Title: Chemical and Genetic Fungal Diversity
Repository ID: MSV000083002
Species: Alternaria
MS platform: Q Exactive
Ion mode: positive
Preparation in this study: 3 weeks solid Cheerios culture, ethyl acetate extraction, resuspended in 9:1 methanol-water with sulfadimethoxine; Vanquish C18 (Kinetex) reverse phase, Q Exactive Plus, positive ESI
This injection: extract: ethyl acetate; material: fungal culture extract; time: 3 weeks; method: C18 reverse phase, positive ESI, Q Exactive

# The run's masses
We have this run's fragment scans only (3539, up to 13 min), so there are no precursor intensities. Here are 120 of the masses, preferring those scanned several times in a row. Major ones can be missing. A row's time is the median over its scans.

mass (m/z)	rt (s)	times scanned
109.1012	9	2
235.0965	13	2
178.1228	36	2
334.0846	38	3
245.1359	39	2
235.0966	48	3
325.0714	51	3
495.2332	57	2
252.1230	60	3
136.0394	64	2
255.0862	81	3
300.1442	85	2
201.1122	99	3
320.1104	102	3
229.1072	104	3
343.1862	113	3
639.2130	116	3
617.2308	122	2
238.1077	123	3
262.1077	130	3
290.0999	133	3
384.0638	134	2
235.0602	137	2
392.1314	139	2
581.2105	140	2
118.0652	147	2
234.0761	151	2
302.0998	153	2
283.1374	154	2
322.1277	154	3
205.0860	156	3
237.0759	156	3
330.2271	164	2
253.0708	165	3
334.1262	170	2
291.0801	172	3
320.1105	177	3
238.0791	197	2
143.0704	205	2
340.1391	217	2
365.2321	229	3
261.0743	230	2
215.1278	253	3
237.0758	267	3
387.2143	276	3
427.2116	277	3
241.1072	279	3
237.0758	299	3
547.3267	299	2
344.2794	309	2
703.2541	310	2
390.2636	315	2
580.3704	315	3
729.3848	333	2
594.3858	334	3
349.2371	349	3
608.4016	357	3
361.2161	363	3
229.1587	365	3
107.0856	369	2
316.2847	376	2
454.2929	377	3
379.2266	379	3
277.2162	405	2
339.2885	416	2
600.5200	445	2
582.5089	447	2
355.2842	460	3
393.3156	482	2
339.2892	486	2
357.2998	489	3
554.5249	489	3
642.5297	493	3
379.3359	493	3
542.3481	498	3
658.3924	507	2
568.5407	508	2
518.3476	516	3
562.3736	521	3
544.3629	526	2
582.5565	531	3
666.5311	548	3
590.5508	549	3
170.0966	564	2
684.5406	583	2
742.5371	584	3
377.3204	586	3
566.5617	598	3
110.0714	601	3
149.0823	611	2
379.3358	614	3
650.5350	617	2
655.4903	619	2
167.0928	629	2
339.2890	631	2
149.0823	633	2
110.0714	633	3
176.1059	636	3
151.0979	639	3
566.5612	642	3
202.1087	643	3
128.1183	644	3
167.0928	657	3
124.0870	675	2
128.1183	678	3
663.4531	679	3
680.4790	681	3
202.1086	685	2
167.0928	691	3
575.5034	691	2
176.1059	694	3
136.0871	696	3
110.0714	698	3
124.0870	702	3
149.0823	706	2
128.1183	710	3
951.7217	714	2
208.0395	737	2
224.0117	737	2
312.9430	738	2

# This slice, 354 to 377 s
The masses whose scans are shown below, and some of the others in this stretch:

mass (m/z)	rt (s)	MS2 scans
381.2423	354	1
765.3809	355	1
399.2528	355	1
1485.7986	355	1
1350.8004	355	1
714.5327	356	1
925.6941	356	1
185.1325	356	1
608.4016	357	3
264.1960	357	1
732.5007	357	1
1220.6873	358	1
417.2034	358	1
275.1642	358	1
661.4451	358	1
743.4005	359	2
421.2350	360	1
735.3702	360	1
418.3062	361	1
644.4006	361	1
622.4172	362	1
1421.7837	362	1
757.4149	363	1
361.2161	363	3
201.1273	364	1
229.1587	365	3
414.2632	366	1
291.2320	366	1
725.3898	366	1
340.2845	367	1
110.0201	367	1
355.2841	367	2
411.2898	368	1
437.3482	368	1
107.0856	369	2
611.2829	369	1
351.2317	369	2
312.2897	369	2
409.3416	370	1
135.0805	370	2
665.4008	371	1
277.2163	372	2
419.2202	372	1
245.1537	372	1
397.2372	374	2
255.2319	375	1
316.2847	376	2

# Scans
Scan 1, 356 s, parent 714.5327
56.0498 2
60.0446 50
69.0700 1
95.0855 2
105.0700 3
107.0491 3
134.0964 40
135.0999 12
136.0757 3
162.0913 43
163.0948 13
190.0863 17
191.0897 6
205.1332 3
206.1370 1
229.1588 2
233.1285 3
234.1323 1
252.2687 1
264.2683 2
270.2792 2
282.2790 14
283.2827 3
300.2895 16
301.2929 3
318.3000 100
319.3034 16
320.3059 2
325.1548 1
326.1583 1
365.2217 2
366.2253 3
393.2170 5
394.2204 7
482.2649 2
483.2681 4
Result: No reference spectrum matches. No confident formula. Low-mass fragments fit 134.0964 C9H12N+, 60.0446 C2H6NO+.

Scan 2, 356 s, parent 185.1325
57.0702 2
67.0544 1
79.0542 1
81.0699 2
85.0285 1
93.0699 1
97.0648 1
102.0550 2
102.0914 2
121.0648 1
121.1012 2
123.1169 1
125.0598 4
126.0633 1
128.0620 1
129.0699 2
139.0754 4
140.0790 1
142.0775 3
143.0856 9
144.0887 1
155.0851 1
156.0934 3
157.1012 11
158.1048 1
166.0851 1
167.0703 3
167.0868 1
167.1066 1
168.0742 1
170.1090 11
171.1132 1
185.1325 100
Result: The ion is C14H17+. Confidence 0.99.
Annotated peaks:
  57.0702 C4H9+ (loss of C10H8)
  67.0544 C5H7+ (loss of C9H10)
  79.0542 C6H7+ (loss of C8H10)
  81.0699 C6H9+ (loss of C8H8)
  93.0699 C7H9+ (loss of C7H8)
  129.0699 C10H9+ (loss of C4H8)
  142.0775 C11H10+•
  143.0856 C11H11+ (loss of C3H6)
  155.0851 C12H11+ (loss of C2H6)
  156.0934 C12H12+•
  157.1012 C12H13+ (loss of C2H4)
  170.1090 C13H14+•
  185.1325 precursor

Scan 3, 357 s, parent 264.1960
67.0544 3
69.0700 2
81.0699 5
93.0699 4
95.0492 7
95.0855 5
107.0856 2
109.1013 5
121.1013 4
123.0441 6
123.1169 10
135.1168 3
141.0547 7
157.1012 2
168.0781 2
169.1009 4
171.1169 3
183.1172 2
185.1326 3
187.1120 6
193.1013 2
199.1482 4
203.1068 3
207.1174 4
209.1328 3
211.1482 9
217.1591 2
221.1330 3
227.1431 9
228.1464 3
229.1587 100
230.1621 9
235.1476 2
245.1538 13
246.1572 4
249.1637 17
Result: C16H26NO2+; most likely C16H22O2 as [M+NH4]+. No structure assigned. Confidence 0.92.
Annotated peaks:
  81.0699 C6H9+ (loss of C10H17NO2)
  93.0699 C7H9+ (loss of C9H17NO2)
  95.0492 C6H7O+ (loss of C10H19NO)
  95.0855 C7H11+ (loss of C9H15NO2)
  109.1013 C8H13+ (loss of C8H13NO2)
  123.0441 C7H7O2+ (loss of C9H19N)
  123.1169 C9H15+ (loss of C7H11NO2)
  169.1009 C13H13+
  187.1120 C13H15O+
  211.1482 C16H19+ (loss of 2 H2O + NH3)
  229.1587 C16H21O+ (loss of H2O + NH3)

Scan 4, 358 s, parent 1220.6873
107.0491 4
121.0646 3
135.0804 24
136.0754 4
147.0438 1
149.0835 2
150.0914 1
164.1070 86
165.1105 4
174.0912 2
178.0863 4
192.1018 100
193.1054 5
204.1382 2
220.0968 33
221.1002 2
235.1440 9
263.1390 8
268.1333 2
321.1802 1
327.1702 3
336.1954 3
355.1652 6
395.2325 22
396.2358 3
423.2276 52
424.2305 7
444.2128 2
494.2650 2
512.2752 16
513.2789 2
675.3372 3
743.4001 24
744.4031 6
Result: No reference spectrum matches. No confident formula. Low-mass fragments fit 164.1070 C10H14NO+, 135.0804 C9H11O+.

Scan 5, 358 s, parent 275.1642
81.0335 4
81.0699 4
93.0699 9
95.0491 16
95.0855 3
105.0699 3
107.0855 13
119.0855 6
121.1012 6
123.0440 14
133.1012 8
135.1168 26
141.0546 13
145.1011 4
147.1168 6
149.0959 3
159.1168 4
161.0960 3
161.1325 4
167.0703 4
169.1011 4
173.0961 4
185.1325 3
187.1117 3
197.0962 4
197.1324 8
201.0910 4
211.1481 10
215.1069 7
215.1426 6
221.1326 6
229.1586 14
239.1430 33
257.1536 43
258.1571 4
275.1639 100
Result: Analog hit: Haageanolide | C=C1C(=O)OC2C=C(C)CCC=C(C)C(O)CC12 | [M+H]+ | delta +26.0157 | +C2H2. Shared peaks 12, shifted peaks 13. That gives C17H22O3 ([M+H]+). The formula is firmer than the structure.
Annotated peaks:
  81.0699 C6H9+ (loss of C11H14O3)
  93.0699 C7H9+ (loss of C10H14O3)
  95.0491 C6H7O+ (loss of C11H16O2)
  95.0855 C7H11+ (loss of C10H12O3)
  105.0699 C8H9+ (loss of C9H14O3)
  107.0855 C8H11+ (loss of C9H12O3)
  119.0855 C9H11+ (loss of C8H12O3)
  133.1012 C10H13+ (loss of C7H10O3)
  135.1168 C10H15+ (loss of C7H8O3)
  145.1011 C11H13+ (loss of C6H10O3)
  147.1168 C11H15+ (loss of C6H8O3)
  159.1168 C12H15+ (loss of C5H8O3)
  161.0960 C11H13O+ (loss of C6H10O2)
  161.1325 C12H17+ (loss of C5H6O3)
  169.1011 C13H13+ (loss of C4H10O3)
  173.0961 C12H13O+ (loss of C5H10O2)
  185.1325 C14H17+ (loss of C3H6O3)
  187.1117 C13H15O+ (loss of C4H8O2)
  201.0910 C13H13O2+ (loss of C4H10O)
  211.1481 C16H19+ (loss of CH2O2 + H2O)
  215.1426 C15H19O+ (loss of C2H4O2)
  221.1326 C17H17+ (loss of 3 H2O)
  229.1586 C16H21O+ (loss of CH2O2)
  239.1430 C17H19O+ (loss of 2 H2O)
  257.1536 C17H21O2+ (loss of H2O)
  275.1639 precursor

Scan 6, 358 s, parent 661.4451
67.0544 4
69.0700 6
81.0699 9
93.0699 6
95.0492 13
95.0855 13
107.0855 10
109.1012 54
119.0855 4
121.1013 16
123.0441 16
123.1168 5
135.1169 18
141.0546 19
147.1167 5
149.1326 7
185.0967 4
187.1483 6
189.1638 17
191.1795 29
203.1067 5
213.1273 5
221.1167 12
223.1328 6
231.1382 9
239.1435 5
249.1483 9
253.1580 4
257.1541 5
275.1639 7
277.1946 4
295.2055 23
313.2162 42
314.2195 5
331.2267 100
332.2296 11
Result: Possibly a dimer of the ion at 331.2267. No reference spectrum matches. Formula candidates: C42H61O6+ 0.48. Low-mass fragments fit 149.1326 C11H17+, 141.0546 C7H9O3+, 135.1169 C10H15+, 123.1168 C9H15+, 123.0441 C7H7O2+, 109.1012 C8H13+, 107.0855 C8H11+, 95.0855 C7H11+, 95.0492 C6H7O+, 93.0699 C7H9+, 81.0699 C6H9+, 69.0700 C5H9+.

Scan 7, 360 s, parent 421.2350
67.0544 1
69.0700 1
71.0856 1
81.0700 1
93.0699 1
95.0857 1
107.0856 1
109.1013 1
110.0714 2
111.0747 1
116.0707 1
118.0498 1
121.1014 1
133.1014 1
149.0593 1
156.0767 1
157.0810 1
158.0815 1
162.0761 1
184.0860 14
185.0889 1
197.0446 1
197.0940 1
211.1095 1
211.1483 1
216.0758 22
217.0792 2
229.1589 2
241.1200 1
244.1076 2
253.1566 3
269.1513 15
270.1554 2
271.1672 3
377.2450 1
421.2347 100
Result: C25H34NaO4+; most likely C25H34O4 as [M+Na]+. No structure assigned. Confidence 0.97.
Annotated peaks:
  81.0700 C6H9+
  95.0857 C7H11+
  149.0593 C9H9O2+
  184.0860 C11H13NaO+•
  211.1095 C13H16NaO+
  216.0758 C11H13NaO3+•
  229.1589 C16H21O+ (loss of C9H13NaO3)
  253.1566 C16H22NaO+ (loss of C9H12O3)
  269.1513 C16H22NaO2+ (loss of C9H12O2)
  271.1672 C16H24NaO2+ (loss of C9H10O2)
  377.2450 C24H34NaO2+ (loss of CO2)
  421.2347 precursor

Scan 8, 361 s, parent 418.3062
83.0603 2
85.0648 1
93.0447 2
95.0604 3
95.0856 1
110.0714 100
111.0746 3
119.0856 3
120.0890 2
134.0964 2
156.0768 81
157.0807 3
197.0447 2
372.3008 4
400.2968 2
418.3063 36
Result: C24H40N3O3+; most likely C24H39N3O3 as [M+H]+. No structure assigned. Confidence 0.99. Class: Carboxylic acids and derivatives.
Annotated peaks:
  110.0714 C5H8N3+
  156.0768 C6H10N3O2+
  372.3008 C23H38N3O+ (loss of CH2O2)
  418.3063 precursor

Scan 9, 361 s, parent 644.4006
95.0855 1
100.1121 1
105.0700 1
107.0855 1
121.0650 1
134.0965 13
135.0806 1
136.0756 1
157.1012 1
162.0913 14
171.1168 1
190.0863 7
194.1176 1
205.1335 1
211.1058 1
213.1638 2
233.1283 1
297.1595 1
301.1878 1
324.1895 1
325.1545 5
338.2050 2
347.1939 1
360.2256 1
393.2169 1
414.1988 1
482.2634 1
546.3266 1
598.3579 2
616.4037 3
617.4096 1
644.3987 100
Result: C32H55N5NaO7+; most likely C32H55N5O7 as [M+Na]+. No structure assigned. Confidence 0.91. Class: Peptidomimetics. Another ion of the same compound would help confirm this.
Annotated peaks:
  95.0855 C7H11+
  100.1121 C6H14N+
  105.0700 C8H9+
  107.0855 C8H11+
  134.0965 C9H12N+
  135.0806 C9H11O+
  136.0756 C8H10NO+
  157.1012 C12H13+
  162.0913 C10H12NO+
  171.1168 C13H15+
  190.0863 C11H12NO2+
  194.1176 C11H16NO2+
  205.1335 C12H17N2O+
  211.1058 C8H16N2NaO3+
  213.1638 C16H21+
  233.1283 C13H17N2O2+
  297.1595 C18H21N2O2+
  325.1545 C19H21N2O3+
  338.2050 C15H29N3NaO4+
  360.2256 C18H31N3NaO3+
  482.2634 C25H37N3NaO5+ (loss of C7H18N2O2)
  546.3266 C26H45N5NaO6+ (loss of C6H10O)
  598.3579 C30H49N5NaO6+ (loss of C2H6O)
  616.4037 C31H55N5NaO6+ (loss of CO)
  644.3987 precursor

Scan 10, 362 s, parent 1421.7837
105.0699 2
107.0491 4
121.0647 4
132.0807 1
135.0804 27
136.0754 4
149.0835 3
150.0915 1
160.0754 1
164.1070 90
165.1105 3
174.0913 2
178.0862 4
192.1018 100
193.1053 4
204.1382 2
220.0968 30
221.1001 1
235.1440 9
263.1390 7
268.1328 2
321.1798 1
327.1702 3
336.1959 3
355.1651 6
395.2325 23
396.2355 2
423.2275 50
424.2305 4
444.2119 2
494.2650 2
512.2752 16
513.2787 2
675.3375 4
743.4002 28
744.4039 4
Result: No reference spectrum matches. No confident formula. Low-mass fragments fit 164.1070 C10H14NO+, 135.0804 C9H11O+.

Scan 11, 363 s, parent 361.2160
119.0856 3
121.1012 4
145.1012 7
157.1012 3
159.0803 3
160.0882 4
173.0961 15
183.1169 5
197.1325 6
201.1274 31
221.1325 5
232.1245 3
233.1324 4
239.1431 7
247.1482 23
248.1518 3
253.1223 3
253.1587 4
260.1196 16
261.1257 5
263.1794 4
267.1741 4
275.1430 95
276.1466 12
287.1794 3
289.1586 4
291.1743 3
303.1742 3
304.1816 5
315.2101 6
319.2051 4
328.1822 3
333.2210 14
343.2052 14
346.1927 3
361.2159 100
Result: The ion is C25H29O2+. Confidence 0.96.
Annotated peaks:
  145.1012 C11H13+
  173.0961 C12H13O+ (loss of C13H16O)
  183.1169 C14H15+ (loss of C11H14O2)
  197.1325 C15H17+ (loss of C10H12O2)
  201.1274 C14H17O+ (loss of C11H12O)
  221.1325 C17H17+ (loss of C8H12O2)
  233.1324 C18H17+ (loss of C7H12O2)
  239.1431 C17H19O+ (loss of C8H10O)
  247.1482 C19H19+ (loss of C6H10O2)
  253.1587 C18H21O+ (loss of C7H8O)
  260.1196 C19H16O+•
  263.1794 C20H23+ (loss of C5H6O2)
  267.1741 C19H23O+ (loss of C6H6O)
  275.1430 C20H19O+ (loss of C5H10O)
  289.1586 C21H21O+ (loss of C4H8O)
  315.2101 C24H27+ (loss of CH2O2)
  333.2210 C24H29O+ (loss of CO)
  343.2052 C25H27O+ (loss of H2O)
  361.2159 precursor

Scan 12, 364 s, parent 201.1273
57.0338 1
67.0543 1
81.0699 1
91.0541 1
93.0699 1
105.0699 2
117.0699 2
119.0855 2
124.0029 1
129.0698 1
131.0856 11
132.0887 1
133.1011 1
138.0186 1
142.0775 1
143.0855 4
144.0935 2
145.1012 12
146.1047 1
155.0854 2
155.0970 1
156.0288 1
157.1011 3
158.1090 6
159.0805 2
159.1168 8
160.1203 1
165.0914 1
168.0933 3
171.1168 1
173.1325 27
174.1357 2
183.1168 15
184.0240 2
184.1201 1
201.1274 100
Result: The ion is C14H17O+. Confidence 1.00.
Annotated peaks:
  105.0699 C8H9+ (loss of C6H8O)
  117.0699 C9H9+ (loss of C5H8O)
  119.0855 C9H11+ (loss of C5H6O)
  131.0856 C10H11+ (loss of C4H6O)
  143.0855 C11H11+ (loss of C3H6O)
  145.1012 C11H13+ (loss of C3H4O)
  155.0854 C12H11+ (loss of C2H6O)
  157.1011 C12H13+ (loss of C2H4O)
  158.1090 C12H14+•
  159.0805 C11H11O+ (loss of C3H6)
  159.1168 C12H15+ (loss of C2H2O)
  173.1325 C13H17+ (loss of CO)
  183.1168 C14H15+ (loss of H2O)
  201.1274 precursor

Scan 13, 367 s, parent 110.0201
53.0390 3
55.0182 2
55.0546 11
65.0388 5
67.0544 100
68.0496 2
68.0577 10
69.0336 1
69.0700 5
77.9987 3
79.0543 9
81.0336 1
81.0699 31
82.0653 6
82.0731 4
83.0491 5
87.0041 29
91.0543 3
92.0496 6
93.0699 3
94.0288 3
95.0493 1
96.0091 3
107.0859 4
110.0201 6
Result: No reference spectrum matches. No confident formula.

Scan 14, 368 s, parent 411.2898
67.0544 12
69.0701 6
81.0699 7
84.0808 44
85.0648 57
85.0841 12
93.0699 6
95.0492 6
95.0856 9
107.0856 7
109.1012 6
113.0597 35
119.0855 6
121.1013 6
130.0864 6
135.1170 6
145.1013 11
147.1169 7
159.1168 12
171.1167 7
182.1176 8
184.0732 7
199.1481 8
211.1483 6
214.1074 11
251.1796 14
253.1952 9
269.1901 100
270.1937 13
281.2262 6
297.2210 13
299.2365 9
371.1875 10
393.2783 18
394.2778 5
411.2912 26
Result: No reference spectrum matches. No confident formula. Mass differences fit H2O to 393.2783. Low-mass fragments fit 171.1167 C13H15+, 159.1168 C12H15+, 147.1169 C11H15+, 145.1013 C11H13+, 135.1170 C10H15+, 130.0864 C6H12NO2+, 119.0855 C9H11+, 113.0597 C6H9O2+, 109.1012 C8H13+, 107.0856 C8H11+, 95.0856 C7H11+, 95.0492 C6H7O+, 93.0699 C7H9+, 85.0648 C5H9O+, 84.0808 C5H10N+, 81.0699 C6H9+, 69.0701 C5H9+, 67.0544 C5H7+. Often a marker: 84.0808 (lysine or pipecolate immonium); isomers are possible.

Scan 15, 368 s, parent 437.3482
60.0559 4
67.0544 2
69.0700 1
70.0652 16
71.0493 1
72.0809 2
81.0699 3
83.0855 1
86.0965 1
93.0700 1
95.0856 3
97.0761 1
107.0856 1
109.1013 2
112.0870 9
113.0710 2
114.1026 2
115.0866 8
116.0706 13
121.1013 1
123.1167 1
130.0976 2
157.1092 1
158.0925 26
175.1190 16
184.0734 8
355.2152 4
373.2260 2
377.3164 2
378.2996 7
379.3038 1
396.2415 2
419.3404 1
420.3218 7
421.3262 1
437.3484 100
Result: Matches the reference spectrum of FA 18:2 amide of arginine: C24H44N4O3, ion [M+H]+. Compound class: N-acyl amide.
Annotated peaks:
  67.0544 C5H7+
  69.0700 C5H9+
  70.0652 C4H8N+
  71.0493 C4H7O+
  72.0809 C4H10N+
  81.0699 C6H9+
  83.0855 C6H11+
  93.0700 C7H9+
  95.0856 C7H11+
  97.0761 C5H9N2+
  107.0856 C8H11+
  109.1013 C8H13+
  112.0870 C5H10N3+
  113.0710 C5H9N2O+
  114.1026 C5H12N3+
  115.0866 C5H11N2O+
  116.0706 C5H10NO2+
  123.1167 C9H15+
  130.0976 C5H12N3O+
  157.1092 C6H13N4O+
  158.0925 C6H12N3O2+
  175.1190 C6H15N4O2+
  377.3164 C23H41N2O2+ (loss of CH4N2O)
  378.2996 C23H40NO3+ (loss of CH5N3)
  420.3218 C24H42N3O3+ (loss of NH3)
  437.3484 precursor

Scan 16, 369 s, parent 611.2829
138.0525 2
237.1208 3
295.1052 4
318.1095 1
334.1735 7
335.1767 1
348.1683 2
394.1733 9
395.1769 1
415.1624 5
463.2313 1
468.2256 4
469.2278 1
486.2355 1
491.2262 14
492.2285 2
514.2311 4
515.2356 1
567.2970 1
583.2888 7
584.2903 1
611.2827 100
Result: Best ion formula, uncertain: C33H40N4NaO6+. Confidence 0.58.
Ranked candidates for C33H40N4O6 [M+Na]+:
  CC(C)C1NC(=O)C2CCCN2C(=O)C(Cc2ccccc2)NC(=O)C(Cc2ccccc2)OC(=O)C2CCCN2C1=O (in silico) 0.13
  none of these 0.87
Annotated peaks:
  138.0525 C5H9NNaO2+
  237.1208 C10H18N2NaO3+
  295.1052 C15H16N2NaO3+
  334.1735 C15H25N3NaO4+
  348.1683 C19H23N3NaO2+
  394.1733 C20H25N3NaO4+
  463.2313 C24H32N4NaO4+ (loss of C9H8O2)
  468.2256 C27H31N3NaO3+ (loss of C6H9NO3)
  486.2355 C27H33N3NaO4+ (loss of C6H7NO2)
  491.2262 C25H32N4NaO5+ (loss of C8H8O)
  514.2311 C28H33N3NaO5+ (loss of C5H7NO)
  583.2888 C32H40N4NaO5+ (loss of CO)
  611.2827 precursor

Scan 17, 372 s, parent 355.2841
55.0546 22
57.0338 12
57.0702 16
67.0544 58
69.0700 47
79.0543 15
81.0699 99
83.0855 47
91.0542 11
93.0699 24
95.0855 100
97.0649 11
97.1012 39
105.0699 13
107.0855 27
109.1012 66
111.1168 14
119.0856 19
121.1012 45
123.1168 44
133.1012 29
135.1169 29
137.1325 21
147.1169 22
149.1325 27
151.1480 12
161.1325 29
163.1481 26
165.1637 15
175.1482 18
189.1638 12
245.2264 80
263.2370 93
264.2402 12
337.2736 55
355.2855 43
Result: C21H39O4+; most likely C21H38O4 as [M+H]+. No structure assigned. Confidence 0.97.
Annotated peaks:
  55.0546 C4H7+
  57.0338 C3H5O+
  57.0702 C4H9+
  67.0544 C5H7+
  69.0700 C5H9+
  79.0543 C6H7+
  81.0699 C6H9+
  83.0855 C6H11+
  91.0542 C7H7+
  93.0699 C7H9+
  95.0855 C7H11+
  97.0649 C6H9O+
  97.1012 C7H13+
  105.0699 C8H9+
  107.0855 C8H11+
  109.1012 C8H13+
  111.1168 C8H15+
  119.0856 C9H11+
  123.1168 C9H15+
  133.1012 C10H13+
  135.1169 C10H15+
  137.1325 C10H17+
  147.1169 C11H15+
  149.1325 C11H17+
  151.1480 C11H19+
  161.1325 C12H17+
  163.1481 C12H19+ (loss of C9H20O4)
  165.1637 C12H21+ (loss of C9H18O4)
  175.1482 C13H19+
  189.1638 C14H21+
  245.2264 C18H29+
  263.2370 C18H31O+ (loss of C3H8O3)
  337.2736 C21H37O3+ (loss of H2O)
  355.2855 precursor

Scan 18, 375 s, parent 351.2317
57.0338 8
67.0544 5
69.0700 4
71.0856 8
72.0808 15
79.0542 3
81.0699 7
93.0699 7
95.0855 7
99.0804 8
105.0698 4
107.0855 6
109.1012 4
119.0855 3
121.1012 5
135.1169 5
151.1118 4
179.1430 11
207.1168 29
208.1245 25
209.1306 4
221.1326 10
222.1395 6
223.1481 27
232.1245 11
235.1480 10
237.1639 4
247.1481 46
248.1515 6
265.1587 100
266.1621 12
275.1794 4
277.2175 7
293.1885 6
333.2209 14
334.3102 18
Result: The ion is C24H31O2+. Confidence 0.99.
Annotated peaks:
  57.0338 C3H5O+
  67.0544 C5H7+
  69.0700 C5H9+
  71.0856 C5H11+
  81.0699 C6H9+
  93.0699 C7H9+
  95.0855 C7H11+
  99.0804 C6H11O+
  107.0855 C8H11+
  135.1169 C10H15+
  151.1118 C10H15O+
  179.1430 C12H19O+ (loss of C12H12O)
  207.1168 C16H15+ (loss of C8H16O2)
  208.1245 C16H16+•
  221.1326 C17H17+ (loss of C7H14O2)
  223.1481 C17H19+ (loss of C7H12O2)
  232.1245 C18H16+•
  235.1480 C18H19+ (loss of C6H12O2)
  247.1481 C19H19+ (loss of C5H12O2)
  265.1587 C19H21O+ (loss of C5H10O)
  275.1794 C21H23+ (loss of C3H8O2)
  333.2209 C24H29O+ (loss of H2O)

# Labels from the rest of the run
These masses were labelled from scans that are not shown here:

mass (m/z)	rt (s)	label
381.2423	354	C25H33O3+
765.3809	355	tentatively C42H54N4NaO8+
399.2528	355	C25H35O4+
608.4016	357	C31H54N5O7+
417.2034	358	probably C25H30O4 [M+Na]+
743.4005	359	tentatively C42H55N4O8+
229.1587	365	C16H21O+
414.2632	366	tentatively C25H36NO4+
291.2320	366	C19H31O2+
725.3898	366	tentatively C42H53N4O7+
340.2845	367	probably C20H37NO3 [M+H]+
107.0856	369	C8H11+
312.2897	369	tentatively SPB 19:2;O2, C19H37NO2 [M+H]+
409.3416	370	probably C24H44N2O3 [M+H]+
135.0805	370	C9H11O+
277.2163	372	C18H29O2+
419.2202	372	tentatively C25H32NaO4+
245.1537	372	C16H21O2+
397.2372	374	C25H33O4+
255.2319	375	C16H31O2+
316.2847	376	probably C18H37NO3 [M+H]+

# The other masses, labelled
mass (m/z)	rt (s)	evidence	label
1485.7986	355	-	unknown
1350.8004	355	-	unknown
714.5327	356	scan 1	unknown
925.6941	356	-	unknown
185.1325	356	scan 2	C14H17+
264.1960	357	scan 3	probably C16H22O2 [M+NH4]+
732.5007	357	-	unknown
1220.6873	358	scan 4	unknown
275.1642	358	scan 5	probably C17H22O3 [M+H]+
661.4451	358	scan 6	unknown
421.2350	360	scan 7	probably C25H34O4 [M+Na]+
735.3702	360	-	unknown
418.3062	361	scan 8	probably C24H39N3O3 [M+H]+
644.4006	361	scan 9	probably C32H55N5O7 [M+Na]+
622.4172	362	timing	probably [M+H]+ of the molecule that gives 644.4006 (C32H55N5O7)
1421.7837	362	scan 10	unknown
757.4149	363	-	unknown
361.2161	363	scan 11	C25H29O2+
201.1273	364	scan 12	C14H17O+
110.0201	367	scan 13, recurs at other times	unknown (perhaps background, or a peak's tail)
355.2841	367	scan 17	probably C21H38O4 [M+H]+
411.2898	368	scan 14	unknown
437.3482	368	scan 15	putatively FA 18:2 amide of arginine, C24H44N4O3 [M+H]+
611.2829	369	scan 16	tentatively C33H40N4NaO6+
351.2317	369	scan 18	C24H31O2+
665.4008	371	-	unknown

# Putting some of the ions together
- At 361 s, 2 masses probably come from one molecule, C32H55N5O7: 644.4006 [M+Na]+ and 622.4172 [M+H]+.